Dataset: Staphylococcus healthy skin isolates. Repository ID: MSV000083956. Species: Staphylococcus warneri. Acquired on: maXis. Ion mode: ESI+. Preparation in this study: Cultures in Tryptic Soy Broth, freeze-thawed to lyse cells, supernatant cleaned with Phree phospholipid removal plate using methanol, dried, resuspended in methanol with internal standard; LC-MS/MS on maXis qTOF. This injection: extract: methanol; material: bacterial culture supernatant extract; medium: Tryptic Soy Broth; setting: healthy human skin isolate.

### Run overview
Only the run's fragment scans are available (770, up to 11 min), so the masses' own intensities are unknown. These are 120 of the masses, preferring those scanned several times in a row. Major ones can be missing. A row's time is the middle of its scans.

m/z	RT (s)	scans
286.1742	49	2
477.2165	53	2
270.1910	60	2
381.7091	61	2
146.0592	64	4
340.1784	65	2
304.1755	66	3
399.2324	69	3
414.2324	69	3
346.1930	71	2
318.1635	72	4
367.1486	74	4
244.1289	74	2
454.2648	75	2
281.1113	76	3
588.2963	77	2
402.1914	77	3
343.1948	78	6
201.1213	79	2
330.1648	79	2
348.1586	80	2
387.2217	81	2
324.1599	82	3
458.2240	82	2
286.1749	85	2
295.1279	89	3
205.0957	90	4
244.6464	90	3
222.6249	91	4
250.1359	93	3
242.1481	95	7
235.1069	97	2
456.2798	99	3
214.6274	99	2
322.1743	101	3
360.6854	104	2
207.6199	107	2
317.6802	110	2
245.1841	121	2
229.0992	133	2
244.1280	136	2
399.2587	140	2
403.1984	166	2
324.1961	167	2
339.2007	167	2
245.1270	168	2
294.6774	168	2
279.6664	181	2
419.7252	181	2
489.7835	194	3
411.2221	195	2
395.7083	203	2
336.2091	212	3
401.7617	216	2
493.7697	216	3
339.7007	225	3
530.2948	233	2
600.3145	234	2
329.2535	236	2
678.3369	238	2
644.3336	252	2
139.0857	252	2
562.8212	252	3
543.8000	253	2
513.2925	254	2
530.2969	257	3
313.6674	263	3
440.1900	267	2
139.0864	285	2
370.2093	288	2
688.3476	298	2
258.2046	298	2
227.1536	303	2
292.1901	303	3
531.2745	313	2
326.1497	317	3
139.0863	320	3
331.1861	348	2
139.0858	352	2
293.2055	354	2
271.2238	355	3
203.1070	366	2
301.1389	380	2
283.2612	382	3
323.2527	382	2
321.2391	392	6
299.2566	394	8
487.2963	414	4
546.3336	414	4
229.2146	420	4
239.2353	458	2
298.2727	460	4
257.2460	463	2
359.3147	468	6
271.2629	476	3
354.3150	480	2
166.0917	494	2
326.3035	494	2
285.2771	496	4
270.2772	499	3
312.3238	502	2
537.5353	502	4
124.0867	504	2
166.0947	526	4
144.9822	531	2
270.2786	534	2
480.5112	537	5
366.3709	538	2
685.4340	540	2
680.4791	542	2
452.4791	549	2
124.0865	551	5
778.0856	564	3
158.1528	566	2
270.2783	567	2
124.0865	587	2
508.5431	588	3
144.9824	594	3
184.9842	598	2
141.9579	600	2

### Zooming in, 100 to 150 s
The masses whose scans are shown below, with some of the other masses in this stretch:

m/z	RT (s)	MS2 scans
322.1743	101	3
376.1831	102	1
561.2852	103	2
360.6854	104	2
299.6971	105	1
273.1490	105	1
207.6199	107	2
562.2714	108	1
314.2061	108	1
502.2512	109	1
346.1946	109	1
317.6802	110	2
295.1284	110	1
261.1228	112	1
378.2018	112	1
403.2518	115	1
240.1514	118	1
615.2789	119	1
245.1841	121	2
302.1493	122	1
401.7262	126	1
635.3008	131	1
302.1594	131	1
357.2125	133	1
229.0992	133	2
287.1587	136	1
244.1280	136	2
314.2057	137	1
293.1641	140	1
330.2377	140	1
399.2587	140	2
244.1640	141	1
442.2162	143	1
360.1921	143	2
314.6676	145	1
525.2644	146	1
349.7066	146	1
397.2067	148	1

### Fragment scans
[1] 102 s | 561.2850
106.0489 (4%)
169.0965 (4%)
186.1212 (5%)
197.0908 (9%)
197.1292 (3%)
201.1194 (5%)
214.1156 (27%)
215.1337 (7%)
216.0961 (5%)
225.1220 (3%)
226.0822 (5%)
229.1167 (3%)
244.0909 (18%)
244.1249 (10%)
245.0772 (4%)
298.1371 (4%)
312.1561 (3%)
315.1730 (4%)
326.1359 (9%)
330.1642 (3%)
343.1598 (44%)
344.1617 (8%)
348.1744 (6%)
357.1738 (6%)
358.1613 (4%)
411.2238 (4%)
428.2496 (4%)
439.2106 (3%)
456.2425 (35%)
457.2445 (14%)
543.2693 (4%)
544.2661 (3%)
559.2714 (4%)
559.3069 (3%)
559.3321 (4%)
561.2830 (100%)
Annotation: C23H41N6O10+; most likely C23H40N6O10 as [M+H]+. No structure assigned.
Peak assignments:
561.2830 = C23H41N6O10+ (precursor)
544.2661 = C23H38N5O10+ loss of NH3
456.2425 = C20H34N5O7+
326.1359 = C14H20N3O6+
315.1730 = C11H27N2O8+
312.1561 = C14H22N3O5+
244.1249 = C5H18N5O6+
226.0822 = C9H12N3O4+
225.1220 = C11H17N2O3+
197.1292 = C10H17N2O2+
197.0908 = C9H13N2O3+
169.0965 = C8H13N2O2+
106.0489 = C3H8NO3+

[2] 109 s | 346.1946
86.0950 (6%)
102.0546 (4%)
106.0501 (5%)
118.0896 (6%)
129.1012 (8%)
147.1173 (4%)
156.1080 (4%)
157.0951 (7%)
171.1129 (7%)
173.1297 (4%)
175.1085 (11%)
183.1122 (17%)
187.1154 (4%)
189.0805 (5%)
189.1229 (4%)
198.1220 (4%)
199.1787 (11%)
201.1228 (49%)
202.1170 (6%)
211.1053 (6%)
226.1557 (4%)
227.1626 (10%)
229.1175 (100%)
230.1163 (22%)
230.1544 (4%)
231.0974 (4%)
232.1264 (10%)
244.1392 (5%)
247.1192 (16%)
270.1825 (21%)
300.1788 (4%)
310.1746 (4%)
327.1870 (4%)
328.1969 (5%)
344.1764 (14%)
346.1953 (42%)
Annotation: C15H28N3O6+; most likely C15H27N3O6 as [M+H]+. No structure assigned.
Structure candidates for C15H27N3O6 [M+H]+, most likely first:
Glu-Val-Val, CC(C)C(NC(=O)C(NC(=O)C(N)CCC(=O)O)C(C)C)C(=O)O: 5%
Asp-Ile-Val, CCC(C)C(NC(=O)C(N)CC(=O)O)C(=O)NC(C(=O)O)C(C)C: 5%
Val-Glu-Val, CC(C)C(N)C(=O)NC(CCC(=O)O)C(=O)NC(C(=O)O)C(C)C: 4%
none of these: 86%
Peak assignments:
346.1953 = C15H28N3O6+ (precursor)
270.1825 = C13H24N3O3+ loss of C2H4O3
247.1192 = C11H19O6+ loss of C4H9N3
232.1264 = C9H18N3O4+
231.0974 = C9H15N2O5+
230.1163 = C14H16NO2+
229.1175 = C10H17N2O4+
227.1626 = C13H23O3+
202.1170 = C8H16N3O3+
201.1228 = C9H17N2O3+
199.1787 = C11H23N2O+
198.1220 = C9H16N3O2+
189.1229 = C8H17N2O3+
183.1122 = C9H15N2O2+
175.1085 = C7H15N2O3+
171.1129 = C8H15N2O2+
157.0951 = C7H13N2O2+
147.1173 = C11H15+
129.1012 = C6H13N2O+
106.0501 = C3H8NO3+
102.0546 = C4H8NO2+
86.0950 = C5H12N+

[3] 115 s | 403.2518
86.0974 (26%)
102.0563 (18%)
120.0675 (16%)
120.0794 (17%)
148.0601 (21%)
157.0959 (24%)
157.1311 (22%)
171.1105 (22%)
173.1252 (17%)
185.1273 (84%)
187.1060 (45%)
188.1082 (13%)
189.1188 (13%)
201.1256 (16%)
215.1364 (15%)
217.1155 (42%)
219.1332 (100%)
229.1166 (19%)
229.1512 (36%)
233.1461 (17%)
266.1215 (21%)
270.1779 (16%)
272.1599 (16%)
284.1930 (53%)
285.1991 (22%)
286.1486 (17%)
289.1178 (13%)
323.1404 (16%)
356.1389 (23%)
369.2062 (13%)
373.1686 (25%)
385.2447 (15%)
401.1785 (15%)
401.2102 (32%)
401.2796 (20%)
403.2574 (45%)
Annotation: C18H35N4O6+; most likely C18H34N4O6 as [M+H]+. No structure assigned.
Peak assignments:
403.2574 = C18H35N4O6+ (precursor)
385.2447 = C18H33N4O5+ loss of H2O
272.1599 = C12H22N3O4+
270.1779 = C13H24N3O3+
219.1332 = C9H19N2O4+
217.1155 = C9H17N2O4+
215.1364 = C10H19N2O3+
187.1060 = C8H15N2O3+
185.1273 = C9H17N2O2+
157.0959 = C7H13N2O2+
148.0601 = C5H10NO4+
120.0794 = C8H10N+
102.0563 = C4H8NO2+
86.0974 = C5H12N+

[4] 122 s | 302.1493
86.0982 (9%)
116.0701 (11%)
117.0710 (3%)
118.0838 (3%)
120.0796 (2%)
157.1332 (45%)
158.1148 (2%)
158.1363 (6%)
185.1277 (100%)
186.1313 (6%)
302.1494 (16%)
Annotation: Best ion formula, uncertain: C16H20N3O3+. This ion alone may not settle the call.

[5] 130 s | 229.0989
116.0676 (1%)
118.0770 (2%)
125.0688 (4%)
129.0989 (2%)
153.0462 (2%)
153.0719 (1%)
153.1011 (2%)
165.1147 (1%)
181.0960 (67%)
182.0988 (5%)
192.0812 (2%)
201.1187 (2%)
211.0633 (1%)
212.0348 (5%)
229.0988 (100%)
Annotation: [M+H]+ of C10H16N2O2S; a weak lead is cyclo(methionylpropyl), CSCCC1NC(=O)C2CCCN2C1=O or something close to it.
Peak assignments:
229.0988 = C10H17N2O2S+ (precursor)
181.0960 = C9H13N2O2+ loss of CH4S

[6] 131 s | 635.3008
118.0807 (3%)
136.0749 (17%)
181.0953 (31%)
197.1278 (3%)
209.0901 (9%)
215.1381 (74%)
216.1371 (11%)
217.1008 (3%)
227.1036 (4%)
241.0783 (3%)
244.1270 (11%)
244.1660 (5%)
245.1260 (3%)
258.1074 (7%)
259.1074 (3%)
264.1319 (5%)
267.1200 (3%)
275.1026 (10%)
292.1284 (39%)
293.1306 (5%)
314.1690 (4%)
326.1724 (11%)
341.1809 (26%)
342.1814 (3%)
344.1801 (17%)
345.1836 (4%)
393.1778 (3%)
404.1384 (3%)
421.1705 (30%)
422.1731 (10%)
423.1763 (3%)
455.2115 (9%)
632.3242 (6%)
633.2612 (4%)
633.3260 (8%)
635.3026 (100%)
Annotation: C29H43N6O10+; most likely C29H42N6O10 as [M+H]+. No structure assigned. Class: Carboxylic acids and derivatives.
Structure candidates for C29H42N6O10 [M+H]+, most likely first:
CC(C)C(NC(=O)C1CCCN1C(=O)C(CCC(=O)O)NC(=O)C(CCC(N)=O)NC(=O)C(N)Cc1ccc(O)cc1)C(=O)O (in silico): 21%
none of these: 79%
Peak assignments:
635.3026 = C29H43N6O10+ (precursor)
404.1384 = C14H22N5O9+
292.1284 = C14H18N3O4+
259.1074 = C14H15N2O3+
258.1074 = C10H16N3O5+
244.1660 = C11H22N3O3+
216.1371 = C14H18NO+
215.1381 = C10H19N2O3+
136.0749 = C8H10NO+

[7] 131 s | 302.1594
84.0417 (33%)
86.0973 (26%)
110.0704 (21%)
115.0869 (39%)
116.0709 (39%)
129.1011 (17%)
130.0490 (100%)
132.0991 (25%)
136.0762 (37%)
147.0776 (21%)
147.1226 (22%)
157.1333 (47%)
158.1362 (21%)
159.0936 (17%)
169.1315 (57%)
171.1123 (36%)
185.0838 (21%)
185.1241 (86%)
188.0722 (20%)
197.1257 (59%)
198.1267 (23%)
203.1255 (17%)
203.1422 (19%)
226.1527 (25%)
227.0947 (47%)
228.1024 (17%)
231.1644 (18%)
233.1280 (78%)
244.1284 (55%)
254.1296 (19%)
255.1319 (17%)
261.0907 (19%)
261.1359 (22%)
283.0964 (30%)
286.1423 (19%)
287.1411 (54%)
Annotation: Small ions: 116.0709 C5H10NO2+, 115.0869 C5H11N2O+, 86.0973 C5H12N+. Possible markers: 86.0973 (leucine or isoleucine immonium).

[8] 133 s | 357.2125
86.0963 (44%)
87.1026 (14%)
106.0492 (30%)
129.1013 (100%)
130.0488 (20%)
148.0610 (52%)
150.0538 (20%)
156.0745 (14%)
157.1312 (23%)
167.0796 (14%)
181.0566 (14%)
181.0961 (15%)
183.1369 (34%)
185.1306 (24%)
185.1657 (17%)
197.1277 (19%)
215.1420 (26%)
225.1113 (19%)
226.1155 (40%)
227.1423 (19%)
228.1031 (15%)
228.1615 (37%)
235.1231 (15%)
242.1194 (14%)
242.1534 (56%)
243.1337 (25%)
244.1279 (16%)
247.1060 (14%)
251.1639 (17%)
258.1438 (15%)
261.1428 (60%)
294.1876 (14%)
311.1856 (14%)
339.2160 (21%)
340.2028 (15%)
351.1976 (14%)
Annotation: C16H29N4O5+; most likely C16H28N4O5 as [M+H]+. No structure assigned. This scan alone may not settle the call.
Structure candidates for C16H28N4O5 [M+H]+, most likely first:
Pro-Gln-Ile, CCC(C)C(NC(=O)C(CCC(N)=O)NC(=O)C1CCCN1)C(=O)O: 14%
none of these: 86%
Peak assignments:
261.1428 = C11H21N2O5+ loss of C5H8N2
258.1438 = C11H20N3O4+ loss of C5H9NO
244.1279 = C10H18N3O4+
243.1337 = C11H19N2O4+
242.1194 = C15H16NO2+
228.1031 = C14H14NO2+
197.1277 = C10H17N2O2+
185.1657 = C10H21N2O+
185.1306 = C14H17+
183.1369 = C11H19O2+
181.0961 = C9H13N2O2+
167.0796 = C8H11N2O2+
150.0538 = C8H8NO2+
148.0610 = C5H10NO4+
130.0488 = C5H8NO3+
129.1013 = C6H13N2O+
106.0492 = C3H8NO3+
86.0963 = C5H12N+

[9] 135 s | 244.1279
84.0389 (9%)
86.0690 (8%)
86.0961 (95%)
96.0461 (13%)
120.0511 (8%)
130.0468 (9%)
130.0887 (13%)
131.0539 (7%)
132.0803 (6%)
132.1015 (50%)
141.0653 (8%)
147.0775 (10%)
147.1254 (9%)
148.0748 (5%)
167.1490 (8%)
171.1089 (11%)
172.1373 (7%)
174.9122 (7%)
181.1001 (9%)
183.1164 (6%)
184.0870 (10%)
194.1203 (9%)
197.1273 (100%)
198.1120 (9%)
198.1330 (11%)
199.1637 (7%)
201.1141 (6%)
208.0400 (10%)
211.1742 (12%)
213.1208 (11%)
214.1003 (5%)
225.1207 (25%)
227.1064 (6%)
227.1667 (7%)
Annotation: The ion is C10H18N3O4+.

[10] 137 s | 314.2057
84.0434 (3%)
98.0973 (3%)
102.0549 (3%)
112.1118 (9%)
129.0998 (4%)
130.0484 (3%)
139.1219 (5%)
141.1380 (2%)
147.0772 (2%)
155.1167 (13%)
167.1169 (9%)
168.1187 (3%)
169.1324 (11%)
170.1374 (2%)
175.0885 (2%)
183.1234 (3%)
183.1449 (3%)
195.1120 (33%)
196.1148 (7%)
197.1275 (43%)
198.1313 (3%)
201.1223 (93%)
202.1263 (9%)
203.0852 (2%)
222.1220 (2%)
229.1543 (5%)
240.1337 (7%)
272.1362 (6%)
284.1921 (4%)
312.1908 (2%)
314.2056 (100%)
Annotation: C15H28N3O4+; most likely C15H27N3O4 as [M+H]+. No structure assigned.
Peak assignments:
314.2056 = C15H28N3O4+ (precursor)
240.1337 = C11H18N3O3+ loss of C4H10O
229.1543 = C11H21N2O3+ loss of C4H7NO
201.1223 = C9H17N2O3+
197.1275 = C10H17N2O2+
195.1120 = C10H15N2O2+
169.1324 = C9H17N2O+
167.1169 = C9H15N2O+
155.1167 = C8H15N2O+
139.1219 = C8H15N2+
112.1118 = C7H14N+

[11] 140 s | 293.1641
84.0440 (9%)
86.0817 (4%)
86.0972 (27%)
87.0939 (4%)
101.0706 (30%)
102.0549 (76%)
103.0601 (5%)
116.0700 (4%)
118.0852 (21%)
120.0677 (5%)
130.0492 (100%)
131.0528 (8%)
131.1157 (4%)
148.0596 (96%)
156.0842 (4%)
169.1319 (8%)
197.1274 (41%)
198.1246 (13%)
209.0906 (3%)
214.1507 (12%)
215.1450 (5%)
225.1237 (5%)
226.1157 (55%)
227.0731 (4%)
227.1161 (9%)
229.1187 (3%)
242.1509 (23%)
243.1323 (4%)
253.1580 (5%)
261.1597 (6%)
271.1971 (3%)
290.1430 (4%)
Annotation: Ranked ion formulas (unconfirmed): C11H25N4O3S+ 0.08. Small ions: 118.0852 C5H12NO2+, 102.0549 C4H8NO2+, 101.0706 C4H9N2O+, 86.0972 C5H12N+. Possible markers: 86.0972 (leucine or isoleucine immonium).

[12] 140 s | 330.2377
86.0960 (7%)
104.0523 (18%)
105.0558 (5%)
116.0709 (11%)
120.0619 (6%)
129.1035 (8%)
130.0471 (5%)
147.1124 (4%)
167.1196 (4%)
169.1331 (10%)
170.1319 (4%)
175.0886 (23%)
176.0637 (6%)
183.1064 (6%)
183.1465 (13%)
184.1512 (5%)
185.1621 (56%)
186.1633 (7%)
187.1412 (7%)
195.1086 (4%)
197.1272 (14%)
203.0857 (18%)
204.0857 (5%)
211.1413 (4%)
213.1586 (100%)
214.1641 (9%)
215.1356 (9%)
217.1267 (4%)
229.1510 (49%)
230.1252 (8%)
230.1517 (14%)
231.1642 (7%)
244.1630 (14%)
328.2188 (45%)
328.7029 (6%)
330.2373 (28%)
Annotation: C16H32N3O4+; most likely C16H31N3O4 as [M+H]+. No structure assigned.

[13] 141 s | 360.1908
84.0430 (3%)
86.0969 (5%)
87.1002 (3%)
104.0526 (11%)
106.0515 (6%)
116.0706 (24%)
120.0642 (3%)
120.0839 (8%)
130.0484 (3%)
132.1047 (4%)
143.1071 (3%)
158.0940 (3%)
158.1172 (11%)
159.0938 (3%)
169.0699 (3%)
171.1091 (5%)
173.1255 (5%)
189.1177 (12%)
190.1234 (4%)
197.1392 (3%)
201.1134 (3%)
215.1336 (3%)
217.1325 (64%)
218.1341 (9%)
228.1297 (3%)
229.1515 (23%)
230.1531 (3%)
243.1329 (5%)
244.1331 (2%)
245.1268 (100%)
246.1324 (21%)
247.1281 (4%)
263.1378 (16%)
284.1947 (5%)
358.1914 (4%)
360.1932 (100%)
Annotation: C19H26N3O4+; most likely C19H25N3O4 as [M+H]+. No structure assigned.
Structure candidates for C19H25N3O4 [M+H]+, most likely first:
Pro-Phe-Pro, O=C(NC(Cc1ccccc1)C(=O)N1CCCC1C(=O)O)C1CCCN1: 53%
Phe-Pro-Pro, NC(Cc1ccccc1)C(=O)N1CCCC1C(=O)N1CCCC1C(=O)O: 10%
none of these: 37%
Peak assignments:
360.1932 = C19H26N3O4+ (precursor)
263.1378 = C14H19N2O3+ loss of C5H7NO
245.1268 = C14H17N2O2+
243.1329 = C11H19N2O4+
217.1325 = C13H17N2O+
158.1172 = C8H16NO2+
116.0706 = C5H10NO2+
106.0515 = C3H8NO3+
86.0969 = C5H12N+

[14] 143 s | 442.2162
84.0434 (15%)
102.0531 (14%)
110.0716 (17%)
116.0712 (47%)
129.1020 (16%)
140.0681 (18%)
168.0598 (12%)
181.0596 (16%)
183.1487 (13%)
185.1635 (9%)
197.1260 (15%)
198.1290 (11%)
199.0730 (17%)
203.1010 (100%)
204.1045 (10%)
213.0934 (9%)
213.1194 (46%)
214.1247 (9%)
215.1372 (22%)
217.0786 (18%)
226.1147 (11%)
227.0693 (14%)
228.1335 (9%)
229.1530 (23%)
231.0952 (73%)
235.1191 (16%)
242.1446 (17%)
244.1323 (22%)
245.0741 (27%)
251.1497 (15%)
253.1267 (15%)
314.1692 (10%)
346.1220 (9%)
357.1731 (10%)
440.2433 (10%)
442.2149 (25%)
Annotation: Small ions: 116.0712 C5H10NO2+, 102.0531 C4H8NO2+.

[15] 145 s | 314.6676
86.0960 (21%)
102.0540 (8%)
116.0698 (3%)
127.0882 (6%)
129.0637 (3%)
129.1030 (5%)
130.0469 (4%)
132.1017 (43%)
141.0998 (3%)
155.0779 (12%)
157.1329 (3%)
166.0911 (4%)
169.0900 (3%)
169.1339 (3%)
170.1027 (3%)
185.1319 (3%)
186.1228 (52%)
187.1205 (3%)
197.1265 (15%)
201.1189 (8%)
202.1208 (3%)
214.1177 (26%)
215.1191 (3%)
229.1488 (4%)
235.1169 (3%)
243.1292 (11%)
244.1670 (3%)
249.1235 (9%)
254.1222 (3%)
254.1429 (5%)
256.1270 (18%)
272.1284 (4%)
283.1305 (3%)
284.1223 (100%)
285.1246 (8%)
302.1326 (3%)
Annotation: Small ions: 102.0540 C4H8NO2+, 86.0960 C5H12N+. Possible markers: 86.0960 (leucine or isoleucine immonium).

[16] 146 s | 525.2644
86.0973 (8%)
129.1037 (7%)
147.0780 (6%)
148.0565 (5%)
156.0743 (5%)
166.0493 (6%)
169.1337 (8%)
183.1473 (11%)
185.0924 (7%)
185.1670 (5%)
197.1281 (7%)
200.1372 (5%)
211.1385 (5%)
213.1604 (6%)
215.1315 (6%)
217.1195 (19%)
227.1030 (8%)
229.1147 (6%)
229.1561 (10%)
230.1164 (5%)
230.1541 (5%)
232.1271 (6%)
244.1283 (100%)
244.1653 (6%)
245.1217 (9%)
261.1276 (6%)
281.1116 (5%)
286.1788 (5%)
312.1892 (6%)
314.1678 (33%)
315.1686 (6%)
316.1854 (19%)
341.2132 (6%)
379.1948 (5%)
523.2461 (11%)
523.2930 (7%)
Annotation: C23H37N6O8+; most likely C23H36N6O8 as [M+H]+. No structure assigned. This scan alone may not settle the call.
Peak assignments:
244.1653 = C11H22N3O3+
244.1283 = C10H18N3O4+
232.1271 = C9H18N3O4+
230.1541 = C15H20NO+
230.1164 = C14H16NO2+
229.1147 = C5H17N4O6+
213.1604 = C11H21N2O2+
211.1385 = C6H19N4O4+
197.1281 = C10H17N2O2+
185.0924 = C8H13N2O3+
169.1337 = C9H17N2O+
166.0493 = C8H8NO3+
147.0780 = C5H11N2O3+
129.1037 = C6H13N2O+
86.0973 = C5H12N+

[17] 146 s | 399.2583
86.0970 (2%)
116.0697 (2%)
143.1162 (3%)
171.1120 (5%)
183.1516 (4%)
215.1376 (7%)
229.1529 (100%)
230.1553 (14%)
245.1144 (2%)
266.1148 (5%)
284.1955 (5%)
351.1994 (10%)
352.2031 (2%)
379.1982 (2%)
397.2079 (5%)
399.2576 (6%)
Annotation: C19H35N4O5+; most likely C19H34N4O5 as [M+H]+. No structure assigned.
Structure candidates for C19H34N4O5 [M+H]+, most likely first:
CCC(C)C(NC(=O)C1CCCN1C(=O)C(NC(=O)C(C)N)C(C)C)C(=O)O: 10%
none of these: 90%
Peak assignments:
399.2576 = C19H35N4O5+ (precursor)
351.1994 = C17H27N4O4+
284.1955 = C14H26N3O3+
229.1529 = C11H21N2O3+
215.1376 = C10H19N2O3+
171.1120 = C8H15N2O2+

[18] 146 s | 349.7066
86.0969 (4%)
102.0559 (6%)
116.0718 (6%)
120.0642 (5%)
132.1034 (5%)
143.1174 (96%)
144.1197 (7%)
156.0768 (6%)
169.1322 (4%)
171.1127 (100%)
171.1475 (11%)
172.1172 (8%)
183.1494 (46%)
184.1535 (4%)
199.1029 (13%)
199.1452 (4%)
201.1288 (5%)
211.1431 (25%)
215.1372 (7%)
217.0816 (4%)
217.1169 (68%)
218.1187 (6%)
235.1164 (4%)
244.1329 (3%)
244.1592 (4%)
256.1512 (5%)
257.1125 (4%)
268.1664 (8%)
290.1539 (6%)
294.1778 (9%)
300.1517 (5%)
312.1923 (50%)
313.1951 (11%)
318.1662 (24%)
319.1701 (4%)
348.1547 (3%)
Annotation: Small ions: 132.1034 C6H14NO2+, 120.0642 C4H10NO3+, 116.0718 C5H10NO2+, 102.0559 C4H8NO2+.

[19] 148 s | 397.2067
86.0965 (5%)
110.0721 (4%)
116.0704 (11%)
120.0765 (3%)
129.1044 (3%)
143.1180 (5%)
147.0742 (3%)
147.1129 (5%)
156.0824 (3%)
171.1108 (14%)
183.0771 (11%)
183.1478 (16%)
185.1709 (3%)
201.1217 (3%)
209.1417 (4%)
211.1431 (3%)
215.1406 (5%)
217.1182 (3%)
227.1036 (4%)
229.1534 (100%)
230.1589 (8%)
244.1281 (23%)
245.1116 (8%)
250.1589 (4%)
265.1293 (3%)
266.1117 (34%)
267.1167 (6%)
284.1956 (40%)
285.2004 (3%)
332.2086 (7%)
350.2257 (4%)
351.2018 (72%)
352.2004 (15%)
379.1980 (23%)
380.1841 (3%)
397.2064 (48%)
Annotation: C18H29N4O6+; most likely C18H28N4O6 as [M+H]+. No structure assigned.
Structure candidates for C18H28N4O6 [M+H]+, most likely first:
CCC(C)C(NC(=O)C1CCCN1C(=O)CNC(=O)C1CCC(=O)N1)C(=O)O (in silico): 6%
CC(C)CC(NC(=O)C1CCCN1C(=O)CNC(=O)C1CCC(=O)N1)C(=O)O (in silico): 4%
none of these: 90%
Peak assignments:
397.2064 = C18H29N4O6+ (precursor)
379.1980 = C18H27N4O5+ loss of H2O
351.2018 = C17H27N4O4+ loss of CH2O2
284.1956 = C14H26N3O3+
266.1117 = C12H16N3O4+
245.1116 = C10H17N2O5+
244.1281 = C10H18N3O4+
229.1534 = C11H21N2O3+
183.1478 = C10H19N2O+
183.0771 = C8H11N2O3+
171.1108 = C8H15N2O2+
147.1129 = C6H15N2O2+
143.1180 = C7H15N2O+
116.0704 = C5H10NO2+
86.0965 = C5H12N+

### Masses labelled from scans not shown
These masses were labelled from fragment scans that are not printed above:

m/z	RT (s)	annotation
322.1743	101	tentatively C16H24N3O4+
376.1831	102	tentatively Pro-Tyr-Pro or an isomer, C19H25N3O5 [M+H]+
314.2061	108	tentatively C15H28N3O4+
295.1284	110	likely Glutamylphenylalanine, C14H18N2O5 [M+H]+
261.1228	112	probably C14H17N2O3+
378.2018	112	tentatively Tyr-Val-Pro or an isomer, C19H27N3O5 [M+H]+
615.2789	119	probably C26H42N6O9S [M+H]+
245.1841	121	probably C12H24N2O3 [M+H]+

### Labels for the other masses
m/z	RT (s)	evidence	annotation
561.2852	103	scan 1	probably C23H40N6O10 [M+H]+
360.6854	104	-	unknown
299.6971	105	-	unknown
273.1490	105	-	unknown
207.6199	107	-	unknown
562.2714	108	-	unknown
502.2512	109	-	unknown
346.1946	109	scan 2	probably C15H27N3O6 [M+H]+
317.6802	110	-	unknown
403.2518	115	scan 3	probably C18H34N4O6 [M+H]+
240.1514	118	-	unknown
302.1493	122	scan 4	tentatively C16H20N3O3+
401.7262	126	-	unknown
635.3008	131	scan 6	probably C29H42N6O10 [M+H]+
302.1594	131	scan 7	unknown
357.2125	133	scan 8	probably C16H28N4O5 [M+H]+
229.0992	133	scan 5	tentatively cyclo(methionylpropyl) or an isomer, C10H16N2O2S [M+H]+
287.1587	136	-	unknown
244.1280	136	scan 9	probably C10H18N3O4+
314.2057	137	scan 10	probably C15H27N3O4 [M+H]+
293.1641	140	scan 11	unknown
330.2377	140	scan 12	probably C16H31N3O4 [M+H]+
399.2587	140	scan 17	probably C19H34N4O5 [M+H]+
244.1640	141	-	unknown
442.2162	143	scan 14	unknown
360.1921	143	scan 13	probably C19H25N3O4 [M+H]+
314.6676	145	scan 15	unknown
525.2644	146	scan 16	probably C23H36N6O8 [M+H]+
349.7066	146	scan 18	unknown
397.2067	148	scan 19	probably C18H28N4O6 [M+H]+